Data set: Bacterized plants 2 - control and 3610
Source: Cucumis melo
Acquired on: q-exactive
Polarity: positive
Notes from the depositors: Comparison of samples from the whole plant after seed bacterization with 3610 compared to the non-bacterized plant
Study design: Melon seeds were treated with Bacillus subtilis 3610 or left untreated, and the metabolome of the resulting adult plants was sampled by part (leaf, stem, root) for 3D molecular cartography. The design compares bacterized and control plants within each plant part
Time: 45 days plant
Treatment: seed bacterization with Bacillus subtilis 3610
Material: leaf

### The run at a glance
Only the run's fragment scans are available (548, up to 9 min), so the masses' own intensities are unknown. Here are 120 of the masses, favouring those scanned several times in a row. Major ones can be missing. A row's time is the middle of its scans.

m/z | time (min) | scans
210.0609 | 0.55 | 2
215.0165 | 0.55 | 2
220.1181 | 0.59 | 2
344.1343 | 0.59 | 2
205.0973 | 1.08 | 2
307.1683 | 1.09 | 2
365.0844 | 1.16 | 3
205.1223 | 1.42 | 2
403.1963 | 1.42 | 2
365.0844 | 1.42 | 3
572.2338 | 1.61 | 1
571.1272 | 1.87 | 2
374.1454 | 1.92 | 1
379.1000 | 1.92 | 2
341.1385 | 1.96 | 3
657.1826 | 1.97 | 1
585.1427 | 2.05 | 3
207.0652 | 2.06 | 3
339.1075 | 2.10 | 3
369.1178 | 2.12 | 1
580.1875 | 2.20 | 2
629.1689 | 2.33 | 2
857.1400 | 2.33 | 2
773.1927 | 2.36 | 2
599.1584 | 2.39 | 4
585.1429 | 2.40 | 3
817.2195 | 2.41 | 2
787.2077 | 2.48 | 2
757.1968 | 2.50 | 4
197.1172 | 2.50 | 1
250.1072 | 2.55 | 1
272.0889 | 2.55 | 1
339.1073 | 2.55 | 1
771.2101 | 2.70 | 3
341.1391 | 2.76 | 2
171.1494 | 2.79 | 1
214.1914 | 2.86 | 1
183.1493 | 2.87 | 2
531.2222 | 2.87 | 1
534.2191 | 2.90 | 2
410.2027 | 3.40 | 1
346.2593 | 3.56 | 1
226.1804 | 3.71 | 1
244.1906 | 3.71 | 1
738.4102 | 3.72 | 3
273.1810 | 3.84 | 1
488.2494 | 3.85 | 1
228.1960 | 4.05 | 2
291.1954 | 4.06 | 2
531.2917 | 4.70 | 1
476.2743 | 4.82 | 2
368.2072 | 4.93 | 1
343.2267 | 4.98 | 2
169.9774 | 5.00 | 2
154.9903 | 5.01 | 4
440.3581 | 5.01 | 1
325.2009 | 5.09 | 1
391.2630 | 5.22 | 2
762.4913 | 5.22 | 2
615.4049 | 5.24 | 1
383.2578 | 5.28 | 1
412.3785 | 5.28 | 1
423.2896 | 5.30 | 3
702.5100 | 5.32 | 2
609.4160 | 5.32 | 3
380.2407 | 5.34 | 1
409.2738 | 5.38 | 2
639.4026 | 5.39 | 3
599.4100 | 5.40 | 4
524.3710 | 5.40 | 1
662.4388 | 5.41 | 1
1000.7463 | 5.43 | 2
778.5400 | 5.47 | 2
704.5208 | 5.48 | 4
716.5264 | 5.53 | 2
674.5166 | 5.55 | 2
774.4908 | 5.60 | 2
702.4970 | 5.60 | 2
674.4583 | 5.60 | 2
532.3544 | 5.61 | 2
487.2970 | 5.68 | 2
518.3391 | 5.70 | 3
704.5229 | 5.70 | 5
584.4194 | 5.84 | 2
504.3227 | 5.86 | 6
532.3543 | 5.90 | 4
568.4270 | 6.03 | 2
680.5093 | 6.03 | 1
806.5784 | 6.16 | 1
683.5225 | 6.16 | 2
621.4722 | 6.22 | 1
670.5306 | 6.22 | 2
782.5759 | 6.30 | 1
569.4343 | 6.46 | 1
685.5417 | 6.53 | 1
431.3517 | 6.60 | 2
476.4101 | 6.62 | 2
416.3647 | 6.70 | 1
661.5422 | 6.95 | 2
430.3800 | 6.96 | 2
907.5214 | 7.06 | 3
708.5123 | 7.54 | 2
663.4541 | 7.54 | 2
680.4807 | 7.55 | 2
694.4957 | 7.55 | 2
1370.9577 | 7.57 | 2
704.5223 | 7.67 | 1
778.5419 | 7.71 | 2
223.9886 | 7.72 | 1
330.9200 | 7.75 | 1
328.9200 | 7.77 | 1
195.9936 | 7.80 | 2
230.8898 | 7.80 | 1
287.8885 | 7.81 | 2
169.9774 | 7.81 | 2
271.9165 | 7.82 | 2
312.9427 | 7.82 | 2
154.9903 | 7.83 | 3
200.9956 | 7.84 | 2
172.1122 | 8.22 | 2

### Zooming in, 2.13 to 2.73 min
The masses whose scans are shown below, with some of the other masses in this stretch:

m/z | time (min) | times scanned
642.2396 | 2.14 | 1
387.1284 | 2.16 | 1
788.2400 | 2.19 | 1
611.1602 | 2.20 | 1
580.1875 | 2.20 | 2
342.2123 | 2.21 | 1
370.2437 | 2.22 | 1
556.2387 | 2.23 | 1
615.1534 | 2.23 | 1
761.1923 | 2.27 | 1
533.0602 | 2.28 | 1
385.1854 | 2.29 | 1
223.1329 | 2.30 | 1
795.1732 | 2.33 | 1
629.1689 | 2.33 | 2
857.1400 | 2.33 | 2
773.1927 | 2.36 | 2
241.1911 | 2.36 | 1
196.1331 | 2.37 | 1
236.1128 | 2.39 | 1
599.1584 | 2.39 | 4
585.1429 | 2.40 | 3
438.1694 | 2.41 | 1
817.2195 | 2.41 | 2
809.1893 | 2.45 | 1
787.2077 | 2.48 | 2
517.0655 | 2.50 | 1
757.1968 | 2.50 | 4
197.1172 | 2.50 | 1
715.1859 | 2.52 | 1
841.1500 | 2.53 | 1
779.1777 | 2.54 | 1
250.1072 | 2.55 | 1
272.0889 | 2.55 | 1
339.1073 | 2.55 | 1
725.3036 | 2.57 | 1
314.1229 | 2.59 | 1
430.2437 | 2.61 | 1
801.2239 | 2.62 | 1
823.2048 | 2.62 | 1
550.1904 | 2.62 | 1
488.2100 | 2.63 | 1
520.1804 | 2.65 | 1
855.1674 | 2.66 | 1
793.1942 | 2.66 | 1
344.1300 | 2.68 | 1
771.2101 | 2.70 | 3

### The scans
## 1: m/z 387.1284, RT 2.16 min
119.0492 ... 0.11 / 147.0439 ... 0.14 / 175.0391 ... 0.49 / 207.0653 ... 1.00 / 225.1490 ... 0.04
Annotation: C17H23O10+; most likely C17H22O10 as [M+H]+. No structure assigned. Class: Cinnamic acids and derivatives.
Possible structures for C17H22O10 [M+H]+ (probability): COc1cc(C=CC(=O)OCC2OC(O)C(O)C(O)C2O)cc(OC)c1O, p=0.11; Sinapoylhexoside, COc1cc(C=CC(=O)OC2OC(CO)C(O)C(O)C2O)cc(OC)c1O, p=0.10; something else, p=0.79
Peak assignments: m/z 225.1490 C13H21O3+; m/z 207.0653 C11H11O4+; m/z 175.0391 C10H7O3+; m/z 147.0439 C9H7O2+; m/z 119.0492 C8H7O+

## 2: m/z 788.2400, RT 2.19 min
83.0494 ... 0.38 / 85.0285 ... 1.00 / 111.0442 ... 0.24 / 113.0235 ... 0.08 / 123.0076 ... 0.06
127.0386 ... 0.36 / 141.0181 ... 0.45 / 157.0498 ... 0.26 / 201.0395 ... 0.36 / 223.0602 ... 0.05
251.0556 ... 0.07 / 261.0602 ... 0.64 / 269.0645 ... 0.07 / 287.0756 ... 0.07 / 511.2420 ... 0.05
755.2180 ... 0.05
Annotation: By mass alone: 157.0498 C7H9O4+, 141.0181 C6H5O4+, 127.0386 C6H7O3+, 113.0235 C5H5O3+, 111.0442 C6H7O2+, 85.0285 C4H5O2+, 83.0494 C5H7O+. Formula: undetermined. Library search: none.

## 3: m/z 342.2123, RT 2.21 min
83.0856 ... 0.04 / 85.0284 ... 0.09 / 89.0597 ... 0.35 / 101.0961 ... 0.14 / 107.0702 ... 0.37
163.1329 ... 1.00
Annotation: Likely CCCCOCCOCCOC1OC(CO)C(O)C(O)C1O or a close isomer (C14H28O8, [M+NH4]+). Class: Organooxygen compounds.
Peak assignments: m/z 163.1329 C8H19O3+; m/z 107.0702 C4H11O3+; m/z 101.0961 C6H13O+; m/z 89.0597 C4H9O2+; m/z 85.0284 C4H5O2+; m/z 83.0856 C6H11+

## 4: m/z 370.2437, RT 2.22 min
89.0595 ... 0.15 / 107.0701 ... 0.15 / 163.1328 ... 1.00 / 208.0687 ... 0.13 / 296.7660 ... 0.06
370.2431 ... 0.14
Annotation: Candidate ion formulas, none certain: C16H36NO8+ 0.72. If right, neutral C16H32O8, [M+NH4]+. Assuming C16H36NO8+: fragment formulas: 163.1328 C8H19O3+, 107.0701 C4H11O3+, 89.0595 C4H9O2+. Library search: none.

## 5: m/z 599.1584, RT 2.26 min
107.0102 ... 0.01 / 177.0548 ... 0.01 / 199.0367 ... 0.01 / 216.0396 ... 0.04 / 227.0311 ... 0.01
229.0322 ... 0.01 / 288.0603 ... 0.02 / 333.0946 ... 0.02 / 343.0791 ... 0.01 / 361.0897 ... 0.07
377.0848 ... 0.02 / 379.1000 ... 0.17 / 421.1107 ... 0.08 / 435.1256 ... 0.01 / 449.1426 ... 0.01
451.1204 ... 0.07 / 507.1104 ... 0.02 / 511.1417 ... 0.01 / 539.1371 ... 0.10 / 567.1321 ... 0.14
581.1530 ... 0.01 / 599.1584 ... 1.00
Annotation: C24H32NaO16+; most likely C24H32O16 as [M+Na]+. No structure assigned.
Peak assignments: m/z 599.1584 C24H32NaO16+ (precursor); m/z 567.1321 C23H28NaO15+; m/z 539.1371 C22H28NaO14+; m/z 511.1417 C21H28NaO13+; m/z 507.1104 C21H24NaO13+; m/z 451.1204 C19H24NaO11+; m/z 435.1256 C19H24NaO10+; m/z 421.1107 C18H22NaO10+; m/z 379.1000 C16H20NaO9+; m/z 377.0848 C16H18NaO9+; m/z 361.0897 C16H18NaO8+; m/z 343.0791 C16H16NaO7+; m/z 333.0946 C15H18NaO7+; m/z 288.0603 C13H13NaO6+•; m/z 229.0322 C7H10NaO7+; m/z 227.0311 C11H8NaO4+; m/z 216.0396 C10H9NaO4+•; m/z 199.0367 C10H8NaO3+; m/z 177.0548 C10H9O3+; m/z 107.0102 C4H4NaO2+

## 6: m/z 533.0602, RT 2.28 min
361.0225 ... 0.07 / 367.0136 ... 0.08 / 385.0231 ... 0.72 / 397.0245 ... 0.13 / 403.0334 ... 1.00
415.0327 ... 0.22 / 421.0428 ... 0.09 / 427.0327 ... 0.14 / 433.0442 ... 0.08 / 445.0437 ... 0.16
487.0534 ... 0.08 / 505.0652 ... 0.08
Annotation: Candidate ion formulas, none certain: C14H22NaO20+ 0.30; C20H21O15S+ 0.11. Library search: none.

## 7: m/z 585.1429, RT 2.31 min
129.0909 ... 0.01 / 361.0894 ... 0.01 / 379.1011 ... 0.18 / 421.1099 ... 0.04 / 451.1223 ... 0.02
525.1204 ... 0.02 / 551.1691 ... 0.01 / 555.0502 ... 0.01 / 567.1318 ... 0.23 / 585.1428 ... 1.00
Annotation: C23H30NaO16+; most likely C23H30O16 as [M+Na]+. No structure assigned.
Peak assignments: m/z 585.1428 C23H30NaO16+ (precursor); m/z 567.1318 C23H28NaO15+; m/z 525.1204 C21H26NaO14+; m/z 421.1099 C18H22NaO10+; m/z 361.0894 C16H18NaO8+; m/z 129.0909 C7H13O2+

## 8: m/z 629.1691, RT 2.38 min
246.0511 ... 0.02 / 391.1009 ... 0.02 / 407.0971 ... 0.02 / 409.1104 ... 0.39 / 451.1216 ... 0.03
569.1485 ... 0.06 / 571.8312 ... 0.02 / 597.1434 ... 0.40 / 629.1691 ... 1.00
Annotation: C25H34NaO17+; most likely C25H34O17 as [M+Na]+. No structure assigned.
Peak assignments: m/z 629.1691 C25H34NaO17+ (precursor); m/z 597.1434 C24H30NaO16+; m/z 569.1485 C23H30NaO15+; m/z 451.1216 C19H24NaO11+; m/z 409.1104 C17H22NaO10+; m/z 407.0971 C19H19O10+; m/z 391.1009 C17H20NaO9+

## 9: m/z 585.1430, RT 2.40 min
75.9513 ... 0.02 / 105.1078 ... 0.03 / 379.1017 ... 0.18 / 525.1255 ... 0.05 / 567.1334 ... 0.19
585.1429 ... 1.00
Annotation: C23H30NaO16+; most likely C23H30O16 as [M+Na]+. No structure assigned.
Peak assignments: m/z 585.1429 C23H30NaO16+ (precursor); m/z 567.1334 C23H28NaO15+; m/z 525.1255 C23H25O14+; m/z 379.1017 C18H19O9+

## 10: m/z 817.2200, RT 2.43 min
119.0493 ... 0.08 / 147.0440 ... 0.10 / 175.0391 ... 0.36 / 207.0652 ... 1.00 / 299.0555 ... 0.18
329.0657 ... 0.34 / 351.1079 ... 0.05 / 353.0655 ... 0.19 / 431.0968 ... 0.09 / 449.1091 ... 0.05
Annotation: Tentatively 7-O-(6-sinapoylglucosyl)isoorientin, COc1cc(C=CC(=O)OCC2OC(Oc3cc4oc(-c5ccc(O)c(O)c5)cc(=O)c4c(O)c3C3OC(CO)C(O)C(O)C3O)C(O)C(O)C2O)cc(OC)c1O or a related isomer (C38H40O20, [M+H]+). Class: Flavonoids.
Possible structures for C38H40O20 [M+H]+ (probability): 7-O-(6-sinapoylglucosyl)isoorientin, COc1cc(C=CC(=O)OCC2OC(Oc3cc4oc(-c5ccc(O)c(O)c5)cc(=O)c4c(O)c3C3OC(CO)C(O)C(O)C3O)C(O)C(O)C2O)cc(OC)c1O, p=0.27; something else, p=0.73
Peak assignments: m/z 449.1091 C21H21O11+; m/z 431.0968 C21H19O10+; m/z 353.0655 C19H13O7+; m/z 351.1079 C17H19O8+; m/z 329.0657 C17H13O7+; m/z 299.0555 C16H11O6+; m/z 207.0652 C11H11O4+; m/z 175.0391 C10H7O3+; m/z 147.0440 C9H7O2+; m/z 119.0493 C8H7O+

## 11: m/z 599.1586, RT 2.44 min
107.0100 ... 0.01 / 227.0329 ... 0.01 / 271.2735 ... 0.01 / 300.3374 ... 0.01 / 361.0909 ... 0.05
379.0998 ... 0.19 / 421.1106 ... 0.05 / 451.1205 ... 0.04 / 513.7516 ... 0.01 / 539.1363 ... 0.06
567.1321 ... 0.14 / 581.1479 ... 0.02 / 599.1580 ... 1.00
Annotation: C24H32NaO16+; most likely C24H32O16 as [M+Na]+. No structure assigned.
Peak assignments: m/z 599.1580 C24H32NaO16+ (precursor); m/z 581.1479 C24H30NaO15+; m/z 567.1321 C23H28NaO15+; m/z 539.1363 C22H28NaO14+; m/z 451.1205 C19H24NaO11+; m/z 421.1106 C18H22NaO10+; m/z 379.0998 C16H20NaO9+; m/z 361.0909 C18H17O8+; m/z 227.0329 C13H7O4+; m/z 107.0100 C4H4NaO2+

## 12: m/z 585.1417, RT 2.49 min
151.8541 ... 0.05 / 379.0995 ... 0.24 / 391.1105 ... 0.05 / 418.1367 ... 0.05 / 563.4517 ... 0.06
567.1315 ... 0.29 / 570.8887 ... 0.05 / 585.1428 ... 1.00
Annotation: C23H30NaO16+; most likely C23H30O16 as [M+Na]+. No structure assigned. This scan alone may not settle the call.
Peak assignments: m/z 585.1428 C23H30NaO16+ (precursor); m/z 567.1315 C23H28NaO15+; m/z 379.0995 C16H20NaO9+

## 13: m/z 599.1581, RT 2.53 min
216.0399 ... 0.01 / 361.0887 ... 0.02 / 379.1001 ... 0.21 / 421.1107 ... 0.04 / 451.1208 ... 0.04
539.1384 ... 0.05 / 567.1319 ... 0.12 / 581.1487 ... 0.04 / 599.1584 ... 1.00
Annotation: C24H32NaO16+; most likely C24H32O16 as [M+Na]+. No structure assigned.
Peak assignments: m/z 599.1584 C24H32NaO16+ (precursor); m/z 581.1487 C24H30NaO15+; m/z 567.1319 C23H28NaO15+; m/z 451.1208 C19H24NaO11+; m/z 421.1107 C18H22NaO10+; m/z 379.1001 C16H20NaO9+; m/z 361.0887 C16H18NaO8+

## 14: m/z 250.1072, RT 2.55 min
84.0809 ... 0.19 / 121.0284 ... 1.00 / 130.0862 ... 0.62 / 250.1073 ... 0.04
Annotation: C13H16NO4+; most likely C13H15NO4 as [M+H]+. No structure assigned.
Possible structures for C13H15NO4 [M+H]+ (probability): 1-(4-hydroxybenzoyl)piperidine-2-carboxylic acid, O=C(O)C1CCCCN1C(=O)c1ccc(O)cc1, p=0.12; 1-(4-hydroxybenzoyl)-2-methylpyrrolidine-2-carboxylic acid, CC1(C(=O)O)CCCN1C(=O)c1ccc(O)cc1, p=0.05; something else, p=0.83
Peak assignments: m/z 250.1073 C13H16NO4+ (precursor); m/z 130.0862 C6H12NO2+; m/z 121.0284 C7H5O2+; m/z 84.0809 C5H10N+

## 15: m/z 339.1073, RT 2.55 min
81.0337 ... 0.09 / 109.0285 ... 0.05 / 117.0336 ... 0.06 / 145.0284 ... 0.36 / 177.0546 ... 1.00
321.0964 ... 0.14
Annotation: Ion formula C16H19O8+; adduct and structure open. Class: Cinnamic acids and derivatives.
Peak assignments: m/z 321.0964 C16H17O7+; m/z 177.0546 C10H9O3+; m/z 145.0284 C9H5O2+; m/z 117.0336 C8H5O+; m/z 109.0285 C6H5O2+; m/z 81.0337 C5H5O+

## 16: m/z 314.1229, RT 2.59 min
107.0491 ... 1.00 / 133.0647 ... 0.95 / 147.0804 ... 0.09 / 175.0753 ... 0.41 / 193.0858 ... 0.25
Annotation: Ion formula C14H20NO7+; adduct and structure open.
Peak assignments: m/z 193.0858 C11H13O3+; m/z 175.0753 C11H11O2+; m/z 147.0804 C10H11O+; m/z 133.0647 C9H9O+; m/z 107.0491 C7H7O+

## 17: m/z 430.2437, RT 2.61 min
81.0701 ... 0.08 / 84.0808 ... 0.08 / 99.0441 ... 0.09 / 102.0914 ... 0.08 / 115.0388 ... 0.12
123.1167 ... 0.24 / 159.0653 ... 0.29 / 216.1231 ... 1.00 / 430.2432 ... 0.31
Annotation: Ion formula C21H36NO8+; adduct and structure open. Class: Carboxylic acids and derivatives.
Peak assignments: m/z 430.2432 C21H36NO8+ (precursor); m/z 216.1231 C10H18NO4+; m/z 159.0653 C7H11O4+; m/z 123.1167 C9H15+; m/z 115.0388 C5H7O3+; m/z 102.0914 C5H12NO+; m/z 99.0441 C5H7O2+; m/z 84.0808 C5H10N+; m/z 81.0701 C6H9+

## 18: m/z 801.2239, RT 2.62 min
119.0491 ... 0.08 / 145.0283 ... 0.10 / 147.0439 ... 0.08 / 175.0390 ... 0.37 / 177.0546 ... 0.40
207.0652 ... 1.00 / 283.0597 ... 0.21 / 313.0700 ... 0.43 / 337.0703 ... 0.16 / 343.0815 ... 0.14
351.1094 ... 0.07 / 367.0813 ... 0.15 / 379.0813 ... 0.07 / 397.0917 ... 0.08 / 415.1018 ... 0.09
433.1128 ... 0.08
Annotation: Tentatively 6'''-O-Sinapoylsaponarin, COc1cc(C=CC(=O)OCC2OC(Oc3cc4oc(-c5ccc(O)cc5)cc(=O)c4c(O)c3C3OC(CO)C(O)C(O)C3O)C(O)C(O)C2O)cc(OC)c1O or a related isomer (C38H40O19, [M+H]+). Class: Flavonoids.
Possible structures for C38H40O19 [M+H]+ (probability): 6'''-O-Sinapoylsaponarin, COc1cc(C=CC(=O)OCC2OC(Oc3cc4oc(-c5ccc(O)cc5)cc(=O)c4c(O)c3C3OC(CO)C(O)C(O)C3O)C(O)C(O)C2O)cc(OC)c1O, p=0.15; 2''-O-(6-sinapoylglucosyl)isovitexin, COc1cc(C=CC(=O)OCC2OC(OC3C(c4c(O)cc5oc(-c6ccc(O)cc6)cc(=O)c5c4O)OC(CO)C(O)C3O)C(O)C(O)C2O)cc(OC)c1O, p=0.09; something else, p=0.76
Peak assignments: m/z 433.1128 C21H21O10+; m/z 415.1018 C21H19O9+; m/z 397.0917 C21H17O8+; m/z 379.0813 C21H15O7+; m/z 367.0813 C20H15O7+; m/z 343.0815 C18H15O7+; m/z 337.0703 C19H13O6+; m/z 313.0700 C17H13O6+; m/z 283.0597 C16H11O5+; m/z 207.0652 C11H11O4+; m/z 177.0546 C10H9O3+; m/z 175.0390 C10H7O3+; m/z 147.0439 C9H7O2+; m/z 145.0283 C9H5O2+; m/z 119.0491 C8H7O+

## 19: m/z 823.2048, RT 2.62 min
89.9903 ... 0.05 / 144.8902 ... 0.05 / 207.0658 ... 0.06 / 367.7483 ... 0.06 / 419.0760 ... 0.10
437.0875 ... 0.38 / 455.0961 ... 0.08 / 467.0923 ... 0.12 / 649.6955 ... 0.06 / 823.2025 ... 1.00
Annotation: Elutes with scan 18, and the two masses fit one molecule, C38H40O19, as [M+H]+ there and [M+Na]+ here. Tentatively 6'''-O-Sinapoylsaponarin, COc1cc(C=CC(=O)OCC2OC(Oc3cc4oc(-c5ccc(O)cc5)cc(=O)c4c(O)c3C3OC(CO)C(O)C(O)C3O)C(O)C(O)C2O)cc(OC)c1O or a related isomer (C38H40O19, [M+Na]+). Class: Flavonoids.
Possible structures for C38H40O19 [M+Na]+ (probability): 6'''-O-Sinapoylsaponarin, COc1cc(C=CC(=O)OCC2OC(Oc3cc4oc(-c5ccc(O)cc5)cc(=O)c4c(O)c3C3OC(CO)C(O)C(O)C3O)C(O)C(O)C2O)cc(OC)c1O, p=0.31; 2''-O-(6-sinapoylglucosyl)isovitexin, COc1cc(C=CC(=O)OCC2OC(OC3C(c4c(O)cc5oc(-c6ccc(O)cc6)cc(=O)c5c4O)OC(CO)C(O)C3O)C(O)C(O)C2O)cc(OC)c1O, p=0.12; something else, p=0.57
Peak assignments: m/z 823.2025 C38H40NaO19+ (precursor); m/z 437.0875 C23H17O9+; m/z 419.0760 C23H15O8+; m/z 207.0658 C11H11O4+

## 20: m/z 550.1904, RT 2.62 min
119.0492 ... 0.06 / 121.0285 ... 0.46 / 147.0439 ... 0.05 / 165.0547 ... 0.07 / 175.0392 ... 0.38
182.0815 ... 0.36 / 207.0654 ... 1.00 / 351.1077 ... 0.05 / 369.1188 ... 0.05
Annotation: C26H32NO12+; most likely C26H31NO12 as [M+H]+. No structure assigned.
Peak assignments: m/z 369.1188 C17H21O9+; m/z 351.1077 C17H19O8+; m/z 207.0654 C11H11O4+; m/z 182.0815 C9H12NO3+; m/z 175.0392 C10H7O3+; m/z 165.0547 C9H9O3+; m/z 147.0439 C9H7O2+; m/z 121.0285 C7H5O2+; m/z 119.0492 C8H7O+

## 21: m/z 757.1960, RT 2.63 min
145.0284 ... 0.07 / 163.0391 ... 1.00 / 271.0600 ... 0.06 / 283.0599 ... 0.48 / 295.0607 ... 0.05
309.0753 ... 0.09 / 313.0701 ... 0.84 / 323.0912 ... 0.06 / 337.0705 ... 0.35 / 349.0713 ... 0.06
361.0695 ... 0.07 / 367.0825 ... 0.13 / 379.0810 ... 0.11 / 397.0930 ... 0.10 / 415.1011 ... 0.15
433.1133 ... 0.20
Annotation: Tentatively O=C(C=Cc1ccc(O)c(O)c1)OCC1OC(OC2C(c3c(O)cc4oc(-c5ccc(O)cc5)cc(=O)c4c3O)OC(CO)C(O)C2O)C(O)C(O)C1O or a related isomer (C36H36O18, [M+H]+). Class: Flavonoids.
Possible structures for C36H36O18 [M+H]+ (probability): O=C(C=Cc1ccc(O)c(O)c1)OCC1OC(OC2C(c3c(O)cc4oc(-c5ccc(O)cc5)cc(=O)c4c3O)OC(CO)C(O)C2O)C(O)C(O)C1O, p=0.23; Isovitexin 7-O-(6'''-caffeoyl)-glucopyranoside, O=C(C=Cc1ccc(O)c(O)c1)OCC1OC(Oc2cc3oc(-c4ccc(O)cc4)cc(=O)c3c(O)c2C2OC(CO)C(O)C(O)C2O)C(O)C(O)C1O, p=0.08; something else, p=0.69
Peak assignments: m/z 433.1133 C21H21O10+; m/z 415.1011 C21H19O9+; m/z 397.0930 C21H17O8+; m/z 379.0810 C21H15O7+; m/z 367.0825 C20H15O7+; m/z 361.0695 C21H13O6+; m/z 349.0713 C20H13O6+; m/z 337.0705 C19H13O6+; m/z 323.0912 C19H15O5+; m/z 313.0701 C17H13O6+; m/z 309.0753 C18H13O5+; m/z 295.0607 C17H11O5+; m/z 283.0599 C16H11O5+; m/z 271.0600 C15H11O5+; m/z 163.0391 C9H7O3+; m/z 145.0284 C9H5O2+

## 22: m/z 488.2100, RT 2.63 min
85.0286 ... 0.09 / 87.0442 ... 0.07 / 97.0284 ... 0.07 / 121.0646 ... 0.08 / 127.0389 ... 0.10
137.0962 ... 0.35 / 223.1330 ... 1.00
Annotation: C22H34NO11+; most likely C22H30O11 as [M+NH4]+. No structure assigned.
Peak assignments: m/z 223.1330 C13H19O3+; m/z 137.0962 C9H13O+; m/z 127.0389 C6H7O3+; m/z 121.0646 C8H9O+; m/z 97.0284 C5H5O2+; m/z 87.0442 C4H7O2+; m/z 85.0286 C4H5O2+

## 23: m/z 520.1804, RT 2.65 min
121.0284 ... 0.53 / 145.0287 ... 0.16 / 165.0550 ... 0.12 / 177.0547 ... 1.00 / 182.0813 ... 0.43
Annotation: C25H30NO11+; most likely C25H29NO11 as [M+H]+. No structure assigned. Class: Cinnamic acids and derivatives.
Peak assignments: m/z 182.0813 C9H12NO3+; m/z 177.0547 C10H9O3+; m/z 165.0550 C9H9O3+; m/z 145.0287 C9H5O2+; m/z 121.0284 C7H5O2+

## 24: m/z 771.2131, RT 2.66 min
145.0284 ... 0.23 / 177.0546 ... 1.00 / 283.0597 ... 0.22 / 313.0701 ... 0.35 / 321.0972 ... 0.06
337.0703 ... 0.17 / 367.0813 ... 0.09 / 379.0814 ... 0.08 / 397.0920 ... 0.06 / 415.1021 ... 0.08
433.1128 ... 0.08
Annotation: Ion formula C37H39O18+; adduct and structure open. Class: Flavonoids.
Peak assignments: m/z 433.1128 C21H21O10+; m/z 415.1021 C21H19O9+; m/z 397.0920 C21H17O8+; m/z 379.0814 C21H15O7+; m/z 367.0813 C20H15O7+; m/z 337.0703 C19H13O6+; m/z 321.0972 C16H17O7+; m/z 313.0701 C17H13O6+; m/z 283.0597 C16H11O5+; m/z 177.0546 C10H9O3+; m/z 145.0284 C9H5O2+

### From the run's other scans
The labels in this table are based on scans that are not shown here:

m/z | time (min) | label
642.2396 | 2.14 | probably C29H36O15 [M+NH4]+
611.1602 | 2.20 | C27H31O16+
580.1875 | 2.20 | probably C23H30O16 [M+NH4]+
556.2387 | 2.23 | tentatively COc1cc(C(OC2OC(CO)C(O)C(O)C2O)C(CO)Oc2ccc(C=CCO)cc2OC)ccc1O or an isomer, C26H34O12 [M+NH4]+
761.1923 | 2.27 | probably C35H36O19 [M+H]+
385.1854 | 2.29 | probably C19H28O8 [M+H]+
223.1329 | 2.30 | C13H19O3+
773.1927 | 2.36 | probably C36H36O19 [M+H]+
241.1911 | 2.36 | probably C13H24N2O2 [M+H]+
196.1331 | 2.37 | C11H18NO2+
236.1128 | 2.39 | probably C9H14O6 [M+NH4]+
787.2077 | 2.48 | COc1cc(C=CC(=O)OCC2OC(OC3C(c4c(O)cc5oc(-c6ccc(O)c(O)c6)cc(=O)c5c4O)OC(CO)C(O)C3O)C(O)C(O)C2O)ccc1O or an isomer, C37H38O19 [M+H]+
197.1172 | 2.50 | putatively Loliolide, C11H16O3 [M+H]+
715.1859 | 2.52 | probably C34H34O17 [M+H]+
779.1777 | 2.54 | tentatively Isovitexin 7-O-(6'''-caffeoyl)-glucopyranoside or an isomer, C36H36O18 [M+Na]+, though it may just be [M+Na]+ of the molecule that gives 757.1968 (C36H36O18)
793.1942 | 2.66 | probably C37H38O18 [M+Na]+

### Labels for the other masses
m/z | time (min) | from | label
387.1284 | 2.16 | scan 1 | probably C17H22O10 [M+H]+
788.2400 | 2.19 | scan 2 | unknown
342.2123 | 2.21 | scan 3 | likely CCCCOCCOCCOC1OC(CO)C(O)C(O)C1O or an isomer, C14H28O8 [M+NH4]+, usually a lab contaminant
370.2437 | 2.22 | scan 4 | unknown
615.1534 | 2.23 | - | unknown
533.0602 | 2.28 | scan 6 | unknown
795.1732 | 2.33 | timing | probably [M+Na]+ of the molecule that gives 773.1927 (C36H36O19)
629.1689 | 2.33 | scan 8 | probably C25H34O17 [M+Na]+
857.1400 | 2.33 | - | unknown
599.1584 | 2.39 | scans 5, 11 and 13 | probably C24H32O16 [M+Na]+
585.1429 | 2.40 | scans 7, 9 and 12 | probably C23H30O16 [M+Na]+
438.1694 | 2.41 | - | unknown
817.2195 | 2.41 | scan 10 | tentatively 7-O-(6-sinapoylglucosyl)isoorientin or an isomer, C38H40O20 [M+H]+
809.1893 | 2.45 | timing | probably [M+Na]+ of the molecule that gives 787.2077 (C37H38O19)
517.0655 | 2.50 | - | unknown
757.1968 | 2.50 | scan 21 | tentatively O=C(C=Cc1ccc(O)c(O)c1)OCC1OC(OC2C(c3c(O)cc4oc(-c5ccc(O)cc5)cc(=O)c4c3O)OC(CO)C(O)C2O)C(O)C(O)C1O or an isomer, C36H36O18 [M+H]+
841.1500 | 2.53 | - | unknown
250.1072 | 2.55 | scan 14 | probably C13H15NO4 [M+H]+
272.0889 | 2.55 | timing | probably [M+Na]+ of the molecule that gives 250.1072 (C13H15NO4)
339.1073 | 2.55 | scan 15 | C16H19O8+
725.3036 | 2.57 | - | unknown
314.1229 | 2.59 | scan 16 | C14H20NO7+
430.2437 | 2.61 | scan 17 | C21H36NO8+
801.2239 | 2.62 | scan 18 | tentatively 6'''-O-Sinapoylsaponarin or an isomer, C38H40O19 [M+H]+
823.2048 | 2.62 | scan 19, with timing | probably [M+Na]+ of the molecule that gives 801.2239 (tentatively 6'''-O-Sinapoylsaponarin or an isomer)
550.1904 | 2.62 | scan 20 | probably C26H31NO12 [M+H]+
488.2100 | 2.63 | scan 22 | probably C22H30O11 [M+NH4]+
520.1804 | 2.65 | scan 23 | probably C25H29NO11 [M+H]+
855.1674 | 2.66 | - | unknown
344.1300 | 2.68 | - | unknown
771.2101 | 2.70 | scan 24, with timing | probably [M+H]+ of the molecule that gives 793.1942 (C37H38O18)

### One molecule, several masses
- At 2.36 min, 2 masses probably come from one molecule, C36H36O19: 773.1927 [M+H]+ and 795.1732 [M+Na]+.
- At 2.48 min, 2 masses probably come from one molecule, COc1cc(C=CC(=O)OCC2OC(OC3C(c4c(O)cc5oc(-c6ccc(O)c(O)c6)cc(=O)c5c4O)OC(CO)C(O)C3O)C(O)C(O)C2O)ccc1O or an isomer (C37H38O19): 787.2077 [M+H]+ and 809.1893 [M+Na]+.
- At 2.55 min, 2 masses probably come from one molecule, C13H15NO4: 250.1072 [M+H]+ and 272.0889 [M+Na]+.
- At 2.62 min, 2 masses probably come from one molecule, tentatively 6'''-O-Sinapoylsaponarin or an isomer (C38H40O19): 801.2239 [M+H]+ and 823.2048 [M+Na]+.
- At 2.66 min, 2 masses probably come from one molecule, C37H38O18: 793.1942 [M+Na]+ and 771.2101 [M+H]+.